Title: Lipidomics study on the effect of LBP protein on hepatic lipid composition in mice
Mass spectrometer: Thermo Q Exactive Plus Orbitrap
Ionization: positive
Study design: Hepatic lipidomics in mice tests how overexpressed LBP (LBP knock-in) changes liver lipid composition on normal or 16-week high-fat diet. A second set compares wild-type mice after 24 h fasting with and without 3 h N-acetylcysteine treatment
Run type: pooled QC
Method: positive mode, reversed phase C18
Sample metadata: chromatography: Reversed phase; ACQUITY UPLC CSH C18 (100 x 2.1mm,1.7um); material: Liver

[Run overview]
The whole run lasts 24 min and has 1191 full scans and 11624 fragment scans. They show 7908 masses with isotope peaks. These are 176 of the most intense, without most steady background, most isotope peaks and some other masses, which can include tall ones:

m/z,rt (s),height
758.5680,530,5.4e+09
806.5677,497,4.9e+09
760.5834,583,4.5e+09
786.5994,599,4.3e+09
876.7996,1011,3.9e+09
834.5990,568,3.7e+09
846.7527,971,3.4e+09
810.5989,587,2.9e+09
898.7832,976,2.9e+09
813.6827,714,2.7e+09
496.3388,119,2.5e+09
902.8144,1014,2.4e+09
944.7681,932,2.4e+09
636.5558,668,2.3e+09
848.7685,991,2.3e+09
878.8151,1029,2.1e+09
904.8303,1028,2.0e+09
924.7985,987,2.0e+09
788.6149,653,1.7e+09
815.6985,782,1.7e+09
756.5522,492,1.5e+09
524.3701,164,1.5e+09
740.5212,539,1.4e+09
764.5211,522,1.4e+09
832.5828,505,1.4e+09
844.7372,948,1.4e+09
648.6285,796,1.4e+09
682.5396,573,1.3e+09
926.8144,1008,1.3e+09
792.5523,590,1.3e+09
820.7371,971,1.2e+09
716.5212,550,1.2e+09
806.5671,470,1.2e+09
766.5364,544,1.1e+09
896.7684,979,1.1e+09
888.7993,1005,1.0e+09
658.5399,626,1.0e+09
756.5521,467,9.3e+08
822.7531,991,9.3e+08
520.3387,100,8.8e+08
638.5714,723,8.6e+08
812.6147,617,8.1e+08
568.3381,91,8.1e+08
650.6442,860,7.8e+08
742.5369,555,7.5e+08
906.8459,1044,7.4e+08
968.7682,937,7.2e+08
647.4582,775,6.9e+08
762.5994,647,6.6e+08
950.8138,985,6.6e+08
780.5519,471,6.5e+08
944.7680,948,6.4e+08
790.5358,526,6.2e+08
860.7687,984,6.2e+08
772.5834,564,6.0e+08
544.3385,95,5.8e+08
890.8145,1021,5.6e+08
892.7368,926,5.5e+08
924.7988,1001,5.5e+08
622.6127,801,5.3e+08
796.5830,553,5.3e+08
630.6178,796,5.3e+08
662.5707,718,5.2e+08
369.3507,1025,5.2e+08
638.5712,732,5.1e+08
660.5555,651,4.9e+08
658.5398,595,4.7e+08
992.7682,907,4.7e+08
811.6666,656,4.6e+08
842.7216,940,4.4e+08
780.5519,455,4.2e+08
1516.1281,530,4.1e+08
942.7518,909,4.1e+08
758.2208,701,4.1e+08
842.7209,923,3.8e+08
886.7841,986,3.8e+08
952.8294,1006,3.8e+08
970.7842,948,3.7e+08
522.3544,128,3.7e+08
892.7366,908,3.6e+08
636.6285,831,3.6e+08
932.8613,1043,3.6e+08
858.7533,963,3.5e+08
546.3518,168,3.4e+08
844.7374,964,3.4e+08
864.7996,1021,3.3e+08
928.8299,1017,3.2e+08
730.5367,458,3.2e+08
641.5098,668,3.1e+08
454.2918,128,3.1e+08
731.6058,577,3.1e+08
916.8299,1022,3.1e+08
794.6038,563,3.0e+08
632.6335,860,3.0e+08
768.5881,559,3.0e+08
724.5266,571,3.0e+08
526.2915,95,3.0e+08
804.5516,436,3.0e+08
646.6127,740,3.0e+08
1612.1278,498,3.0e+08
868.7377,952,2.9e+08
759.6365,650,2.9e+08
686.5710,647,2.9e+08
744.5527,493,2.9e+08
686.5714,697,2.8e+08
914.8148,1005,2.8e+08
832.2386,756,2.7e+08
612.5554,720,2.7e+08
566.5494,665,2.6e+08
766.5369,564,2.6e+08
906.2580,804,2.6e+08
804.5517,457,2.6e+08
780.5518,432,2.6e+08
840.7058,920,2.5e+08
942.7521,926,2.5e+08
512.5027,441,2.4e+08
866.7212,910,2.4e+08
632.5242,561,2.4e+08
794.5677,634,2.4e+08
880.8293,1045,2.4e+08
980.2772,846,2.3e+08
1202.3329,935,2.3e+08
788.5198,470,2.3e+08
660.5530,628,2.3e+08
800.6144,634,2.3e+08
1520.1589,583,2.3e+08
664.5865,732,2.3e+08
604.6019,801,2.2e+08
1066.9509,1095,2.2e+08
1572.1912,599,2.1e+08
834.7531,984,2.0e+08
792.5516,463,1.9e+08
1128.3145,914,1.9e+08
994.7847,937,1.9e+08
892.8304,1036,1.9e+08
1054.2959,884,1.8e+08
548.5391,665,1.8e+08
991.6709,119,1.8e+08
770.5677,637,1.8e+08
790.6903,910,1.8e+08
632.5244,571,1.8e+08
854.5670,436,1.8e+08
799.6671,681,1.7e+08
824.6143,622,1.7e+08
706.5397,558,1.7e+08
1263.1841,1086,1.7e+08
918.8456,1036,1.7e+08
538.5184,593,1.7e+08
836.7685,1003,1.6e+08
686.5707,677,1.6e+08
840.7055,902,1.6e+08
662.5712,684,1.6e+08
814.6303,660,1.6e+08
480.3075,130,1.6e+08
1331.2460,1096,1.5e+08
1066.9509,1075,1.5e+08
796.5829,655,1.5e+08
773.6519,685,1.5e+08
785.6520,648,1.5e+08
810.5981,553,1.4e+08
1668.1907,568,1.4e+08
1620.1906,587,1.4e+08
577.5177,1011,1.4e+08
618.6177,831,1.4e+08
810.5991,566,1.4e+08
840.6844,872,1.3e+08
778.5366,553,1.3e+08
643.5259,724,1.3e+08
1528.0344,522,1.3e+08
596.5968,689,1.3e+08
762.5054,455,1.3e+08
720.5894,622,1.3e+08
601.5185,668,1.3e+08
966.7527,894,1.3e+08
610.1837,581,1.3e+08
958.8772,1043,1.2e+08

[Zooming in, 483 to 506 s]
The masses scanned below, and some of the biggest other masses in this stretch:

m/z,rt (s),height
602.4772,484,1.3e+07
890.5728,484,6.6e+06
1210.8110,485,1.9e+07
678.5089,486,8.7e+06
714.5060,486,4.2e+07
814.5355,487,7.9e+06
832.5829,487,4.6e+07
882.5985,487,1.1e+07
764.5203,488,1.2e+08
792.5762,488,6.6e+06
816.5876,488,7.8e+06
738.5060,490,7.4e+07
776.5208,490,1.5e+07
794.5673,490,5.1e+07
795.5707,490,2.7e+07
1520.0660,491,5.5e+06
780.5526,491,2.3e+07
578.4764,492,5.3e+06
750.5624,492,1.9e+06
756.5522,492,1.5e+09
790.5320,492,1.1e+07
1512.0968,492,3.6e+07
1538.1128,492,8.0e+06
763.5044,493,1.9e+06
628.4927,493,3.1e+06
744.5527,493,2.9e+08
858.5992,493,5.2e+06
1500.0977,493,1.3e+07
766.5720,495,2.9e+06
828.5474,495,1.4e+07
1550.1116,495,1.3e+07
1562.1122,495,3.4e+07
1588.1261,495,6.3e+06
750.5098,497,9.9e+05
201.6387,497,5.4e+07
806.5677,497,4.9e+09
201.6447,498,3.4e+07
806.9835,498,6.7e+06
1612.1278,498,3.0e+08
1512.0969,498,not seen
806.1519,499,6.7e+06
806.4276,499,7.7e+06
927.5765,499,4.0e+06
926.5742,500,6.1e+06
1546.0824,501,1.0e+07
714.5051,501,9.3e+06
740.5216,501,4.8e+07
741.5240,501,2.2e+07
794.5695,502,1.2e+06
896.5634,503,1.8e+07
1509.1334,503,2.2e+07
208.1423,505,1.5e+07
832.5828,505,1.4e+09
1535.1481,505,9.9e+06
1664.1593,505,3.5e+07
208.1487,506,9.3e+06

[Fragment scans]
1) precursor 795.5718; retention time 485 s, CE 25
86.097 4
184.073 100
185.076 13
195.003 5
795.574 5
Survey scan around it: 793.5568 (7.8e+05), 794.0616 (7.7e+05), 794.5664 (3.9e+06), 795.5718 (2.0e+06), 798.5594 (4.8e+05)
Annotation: Tentative composition C45H81NO8P+.

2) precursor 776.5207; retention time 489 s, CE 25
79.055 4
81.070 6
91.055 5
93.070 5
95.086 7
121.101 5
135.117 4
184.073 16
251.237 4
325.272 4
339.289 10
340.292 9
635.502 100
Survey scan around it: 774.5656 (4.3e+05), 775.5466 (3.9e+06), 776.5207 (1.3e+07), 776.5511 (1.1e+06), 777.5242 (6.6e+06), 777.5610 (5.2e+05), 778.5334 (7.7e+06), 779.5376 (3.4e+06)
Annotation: The ion is C44H75NO8P+.

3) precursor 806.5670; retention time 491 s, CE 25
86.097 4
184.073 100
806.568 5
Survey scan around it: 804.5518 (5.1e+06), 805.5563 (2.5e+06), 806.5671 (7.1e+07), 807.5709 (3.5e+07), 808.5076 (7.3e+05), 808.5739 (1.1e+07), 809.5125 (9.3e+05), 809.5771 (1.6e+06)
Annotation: Lipid PC 38:6 (C46H80NO8P, [M+H]+); chains and positions are not fixed. (p = 0.97).
Fragment ions:
  806.568 = C46H81NO8P+ (precursor)
  184.073 = C5H15NO4P+
  86.097 = C5H12N+

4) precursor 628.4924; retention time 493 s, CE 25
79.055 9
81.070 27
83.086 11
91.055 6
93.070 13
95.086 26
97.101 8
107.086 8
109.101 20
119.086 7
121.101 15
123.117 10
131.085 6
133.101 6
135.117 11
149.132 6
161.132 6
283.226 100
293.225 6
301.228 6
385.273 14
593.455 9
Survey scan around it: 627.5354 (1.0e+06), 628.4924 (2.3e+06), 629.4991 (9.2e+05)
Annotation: Fragments are those of a diacylglycerol. Mass fits DG 14:1_22:6, C39H62O5, as [M+NH4]+.
Fragment ions:
  385.273 = C25H37O3+
  161.132 = C12H17+
  149.132 = C11H17+
  135.117 = C10H15+
  133.101 = C10H13+
  131.085 = C10H11+
  123.117 = C9H15+
  121.101 = C9H13+
  119.086 = C9H11+
  109.101 = C8H13+
  107.086 = C8H11+
  97.101 = C7H13+
  95.086 = C7H11+
  93.070 = C7H9+
  91.055 = C7H7+
  83.086 = C6H11+
  81.070 = C6H9+
  79.055 = C6H7+

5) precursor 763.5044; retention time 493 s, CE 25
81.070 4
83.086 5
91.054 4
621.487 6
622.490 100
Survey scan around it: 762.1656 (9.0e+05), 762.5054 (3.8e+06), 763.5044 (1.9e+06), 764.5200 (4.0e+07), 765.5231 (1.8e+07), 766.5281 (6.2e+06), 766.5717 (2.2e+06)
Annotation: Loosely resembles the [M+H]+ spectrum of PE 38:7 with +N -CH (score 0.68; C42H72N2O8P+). Mass differences fit C2H8NO4P to 622.490.

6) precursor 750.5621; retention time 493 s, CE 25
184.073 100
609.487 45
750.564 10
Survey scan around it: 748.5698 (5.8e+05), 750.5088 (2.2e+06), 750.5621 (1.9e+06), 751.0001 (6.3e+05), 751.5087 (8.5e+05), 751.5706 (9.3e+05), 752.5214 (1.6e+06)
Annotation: Tentative composition C40H81NO9P+. (p = 0.56) The spectrum may be mixed.
Fragment ions:
  750.564 = C40H81NO9P+ (precursor)
  609.487 = C33H70O7P+ (C7H11NO2 lost)
  184.073 = C5H15NO4P+

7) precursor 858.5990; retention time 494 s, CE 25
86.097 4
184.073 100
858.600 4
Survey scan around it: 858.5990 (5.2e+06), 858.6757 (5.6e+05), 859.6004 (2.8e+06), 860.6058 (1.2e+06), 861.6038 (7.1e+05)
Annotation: Likely formula C50H84NO8P ([M+H]+, ion C50H85NO8P+). (p = 0.98). Likely class: Glycerophospholipids.
Fragment ions:
  858.600 = C50H85NO8P+ (precursor)
  184.073 = C5H15NO4P+
  86.097 = C5H12N+

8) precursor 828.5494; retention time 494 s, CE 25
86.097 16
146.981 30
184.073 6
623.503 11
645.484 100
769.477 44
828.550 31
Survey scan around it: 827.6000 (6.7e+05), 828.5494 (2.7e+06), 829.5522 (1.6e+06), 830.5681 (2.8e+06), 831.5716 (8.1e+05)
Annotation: Likely formula C46H80NO8P ([M+Na]+, ion C46H80NNaO8P+). (p = 0.97). Likely class: Glycerophospholipids.
Fragment ions:
  828.550 = C46H80NNaO8P+ (precursor)
  769.477 = C43H71NaO8P+ (C3H9N lost)
  146.981 = C2H5NaO4P+
  86.097 = C5H12N+

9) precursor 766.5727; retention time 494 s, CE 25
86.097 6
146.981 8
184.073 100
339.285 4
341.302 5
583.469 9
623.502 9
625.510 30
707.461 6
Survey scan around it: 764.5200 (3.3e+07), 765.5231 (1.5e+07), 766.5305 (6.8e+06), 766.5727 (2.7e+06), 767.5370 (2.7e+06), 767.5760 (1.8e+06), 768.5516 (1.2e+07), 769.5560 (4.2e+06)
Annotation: The ion is C44H81NO7P+. (p = 0.95) Likely class: Glycerophospholipids. This scan alone may not settle the call. The spectrum may be mixed.
Fragment ions:
  583.469 = C31H68O7P+ (C13H13N lost)
  184.073 = C5H15NO4P+
  86.097 = C5H12N+

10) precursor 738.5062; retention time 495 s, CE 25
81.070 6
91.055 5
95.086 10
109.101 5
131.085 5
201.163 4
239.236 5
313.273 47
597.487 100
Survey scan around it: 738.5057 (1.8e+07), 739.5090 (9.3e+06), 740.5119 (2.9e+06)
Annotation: PE 36:5, C41H72NO8P, [M+H]+; phosphatidylethanolamine by its class-specific fragments.
Fragment ions:
  131.085 = C10H11+
  109.101 = C8H13+
  95.086 = C7H11+
  91.055 = C7H7+
  81.070 = C6H9+

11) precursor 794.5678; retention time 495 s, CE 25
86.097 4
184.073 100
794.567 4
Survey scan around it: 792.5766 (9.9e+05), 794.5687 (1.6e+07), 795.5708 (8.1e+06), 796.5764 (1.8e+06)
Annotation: Likely formula C45H80NO8P ([M+H]+, ion C45H81NO8P+). (p = 1.00). Likely class: Glycerophospholipids.
Fragment ions:
  794.567 = C45H81NO8P+ (precursor)
  184.073 = C5H15NO4P+
  86.097 = C5H12N+

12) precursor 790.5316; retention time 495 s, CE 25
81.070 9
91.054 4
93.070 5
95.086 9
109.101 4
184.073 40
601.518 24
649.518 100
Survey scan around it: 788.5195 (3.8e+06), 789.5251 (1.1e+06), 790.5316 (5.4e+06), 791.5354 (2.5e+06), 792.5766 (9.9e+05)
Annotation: The ion is C45H77NO8P+.

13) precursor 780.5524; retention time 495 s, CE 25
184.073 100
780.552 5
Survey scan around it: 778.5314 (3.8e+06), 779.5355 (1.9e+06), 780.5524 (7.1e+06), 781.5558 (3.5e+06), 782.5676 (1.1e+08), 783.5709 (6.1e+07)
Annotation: Likely formula C44H78NO8P ([M+H]+, ion C44H79NO8P+). (p = 1.00).
Fragment ions:
  780.552 = C44H79NO8P+ (precursor)
  184.073 = C5H15NO4P+

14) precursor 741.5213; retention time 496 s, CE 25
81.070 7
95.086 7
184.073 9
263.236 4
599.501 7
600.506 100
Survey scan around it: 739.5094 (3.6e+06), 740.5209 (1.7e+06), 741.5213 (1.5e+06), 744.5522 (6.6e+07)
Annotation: Tentative composition C41H75NO8P+. The selected precursor is its M+1 isotope peak. (p = 0.51)

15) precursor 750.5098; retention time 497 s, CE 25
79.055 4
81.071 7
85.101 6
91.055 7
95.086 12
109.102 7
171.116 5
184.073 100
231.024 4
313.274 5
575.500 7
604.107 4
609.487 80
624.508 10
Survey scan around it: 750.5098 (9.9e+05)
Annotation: The ion is C42H73NO8P+. (p = 0.98). Likely class: Glycerophospholipids.
Fragment ions:
  313.274 = C19H37O3+
  184.073 = C5H15NO4P+
  171.116 = C13H15+
  109.102 = C8H13+
  95.086 = C7H11+
  91.055 = C7H7+
  85.101 = C6H13+
  81.071 = C6H9+
  79.055 = C6H7+

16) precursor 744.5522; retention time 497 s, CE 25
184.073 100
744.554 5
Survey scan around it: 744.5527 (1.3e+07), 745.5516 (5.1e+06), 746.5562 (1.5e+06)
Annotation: Likely formula C41H78NO8P ([M+H]+, ion C41H79NO8P+). (p = 1.00).
Fragment ions:
  744.554 = C41H79NO8P+ (precursor)
  184.073 = C5H15NO4P+

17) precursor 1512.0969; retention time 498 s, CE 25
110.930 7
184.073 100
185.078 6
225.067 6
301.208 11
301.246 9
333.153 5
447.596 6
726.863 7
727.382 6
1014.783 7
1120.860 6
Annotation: Likely the lipid PC 34:3 (C42H78NO8P, [2M+H]+). This ion alone may not settle the call. (p = 0.87).
Fragment ions:
  225.067 = C13H9N2O2+
  184.073 = C5H15NO4P+

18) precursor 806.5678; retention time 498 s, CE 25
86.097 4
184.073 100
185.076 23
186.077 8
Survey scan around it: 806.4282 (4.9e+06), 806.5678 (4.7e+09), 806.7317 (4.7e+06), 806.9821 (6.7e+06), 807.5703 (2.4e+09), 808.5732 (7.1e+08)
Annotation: Appears at about the same time as scan 8, and together they fit one molecule, C46H80NO8P, as [M+Na]+ there and [M+H]+ here. Lipid: PC 38:6 (C46H80NO8P, [M+H]+).
Fragment ions:
  184.073 = C5H15NO4P+
  86.097 = C5H12N+

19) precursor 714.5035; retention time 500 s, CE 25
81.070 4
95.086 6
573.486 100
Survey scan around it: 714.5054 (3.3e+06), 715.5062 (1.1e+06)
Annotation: Lipid: PE 34:3 (C39H72NO8P, [M+H]+).
Fragment ions:
  95.086 = C7H11+
  81.070 = C6H9+

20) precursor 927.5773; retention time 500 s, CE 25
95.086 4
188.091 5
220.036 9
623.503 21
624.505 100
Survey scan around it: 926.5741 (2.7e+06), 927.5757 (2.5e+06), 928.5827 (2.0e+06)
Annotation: Likely formula C49H84NO13P ([M+H]+, ion C49H85NO13P+). (p = 0.88) Likely class: Glycerophospholipids. The selected precursor is its M+1 isotope peak.

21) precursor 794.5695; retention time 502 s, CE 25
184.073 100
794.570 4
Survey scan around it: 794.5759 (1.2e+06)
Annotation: Likely formula C45H80NO8P ([M+H]+, ion C45H81NO8P+). (p = 1.00). Likely class: Glycerophospholipids.
Fragment ions:
  794.570 = C45H81NO8P+ (precursor)
  184.073 = C5H15NO4P+

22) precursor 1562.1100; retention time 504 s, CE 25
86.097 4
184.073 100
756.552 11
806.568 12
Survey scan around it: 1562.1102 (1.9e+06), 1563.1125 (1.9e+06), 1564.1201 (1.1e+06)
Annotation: Tentative composition C86H160N2NaO16P2+.
Fragment ions:
  86.097 = C5H12N+

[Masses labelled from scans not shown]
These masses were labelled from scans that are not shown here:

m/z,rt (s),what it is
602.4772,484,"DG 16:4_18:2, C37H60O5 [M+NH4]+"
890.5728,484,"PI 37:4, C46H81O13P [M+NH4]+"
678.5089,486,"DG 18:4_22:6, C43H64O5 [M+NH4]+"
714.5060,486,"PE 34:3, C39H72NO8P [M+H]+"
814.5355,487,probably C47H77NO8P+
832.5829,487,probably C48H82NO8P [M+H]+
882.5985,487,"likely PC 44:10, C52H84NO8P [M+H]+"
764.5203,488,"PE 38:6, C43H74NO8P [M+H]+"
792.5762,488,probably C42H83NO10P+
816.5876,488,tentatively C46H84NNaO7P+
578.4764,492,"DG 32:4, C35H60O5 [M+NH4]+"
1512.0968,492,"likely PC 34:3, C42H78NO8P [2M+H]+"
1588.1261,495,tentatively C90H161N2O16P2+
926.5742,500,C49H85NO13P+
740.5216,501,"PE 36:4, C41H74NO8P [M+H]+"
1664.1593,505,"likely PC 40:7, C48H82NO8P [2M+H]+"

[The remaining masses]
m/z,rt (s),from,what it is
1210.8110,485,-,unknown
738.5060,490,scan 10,"PE 36:5, C41H72NO8P [M+H]+"
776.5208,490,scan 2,probably C44H75NO8P+
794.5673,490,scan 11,probably C45H80NO8P [M+H]+
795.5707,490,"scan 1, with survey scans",probably an isotope peak of 794.5673
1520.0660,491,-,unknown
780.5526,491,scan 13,probably C44H78NO8P [M+H]+
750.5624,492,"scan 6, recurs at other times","tentatively C40H81NO9P+ (the spectrum may be mixed) (perhaps background, or a peak's tail)"
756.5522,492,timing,probably [M+H]+ of the molecule that gives 1512.0968 (likely PC 34:3)
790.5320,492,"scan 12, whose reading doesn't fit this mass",unknown
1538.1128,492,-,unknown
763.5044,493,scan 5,unknown
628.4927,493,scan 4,"DG 14:1_22:6, C39H62O5 [M+NH4]+"
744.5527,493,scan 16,probably C41H78NO8P [M+H]+
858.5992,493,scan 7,probably C50H84NO8P [M+H]+
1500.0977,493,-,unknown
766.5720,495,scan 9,probably C44H81NO7P+ (the spectrum may be mixed)
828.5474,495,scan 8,probably C46H80NO8P [M+Na]+
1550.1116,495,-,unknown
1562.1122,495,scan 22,tentatively C86H160N2NaO16P2+
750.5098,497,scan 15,C42H73NO8P+
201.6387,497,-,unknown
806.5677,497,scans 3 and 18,"PC 38:6, C46H80NO8P [M+H]+"
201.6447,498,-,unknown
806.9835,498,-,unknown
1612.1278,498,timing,probably [2M+H]+ of the molecule that gives 806.5677 (PC 38:6)
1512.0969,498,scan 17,"likely PC 34:3, C42H78NO8P [2M+H]+ (not in the survey scan, so doubtful)"
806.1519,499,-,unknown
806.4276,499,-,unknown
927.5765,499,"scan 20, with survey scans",probably an isotope peak of 926.5742
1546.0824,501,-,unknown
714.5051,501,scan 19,"PE 34:3, C39H72NO8P [M+H]+"
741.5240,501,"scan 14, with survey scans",probably an isotope peak of 740.5216
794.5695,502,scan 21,probably C45H80NO8P [M+H]+
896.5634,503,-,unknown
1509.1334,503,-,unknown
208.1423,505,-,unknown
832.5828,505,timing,probably [M+H]+ of the molecule that gives 1664.1593 (likely PC 40:7)
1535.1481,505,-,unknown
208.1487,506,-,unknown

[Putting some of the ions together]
- At 492 s, 2 masses probably come from one molecule, likely PC 34:3 (C42H78NO8P): 1512.0968 [2M+H]+ and 756.5522 [M+H]+.
- At 497 s, 2 masses probably come from one molecule, PC 38:6 (C46H80NO8P): 806.5677 [M+H]+ and 1612.1278 [2M+H]+.
- At 505 s, 2 masses probably come from one molecule, likely PC 40:7 (C48H82NO8P): 1664.1593 [2M+H]+ and 832.5828 [M+H]+.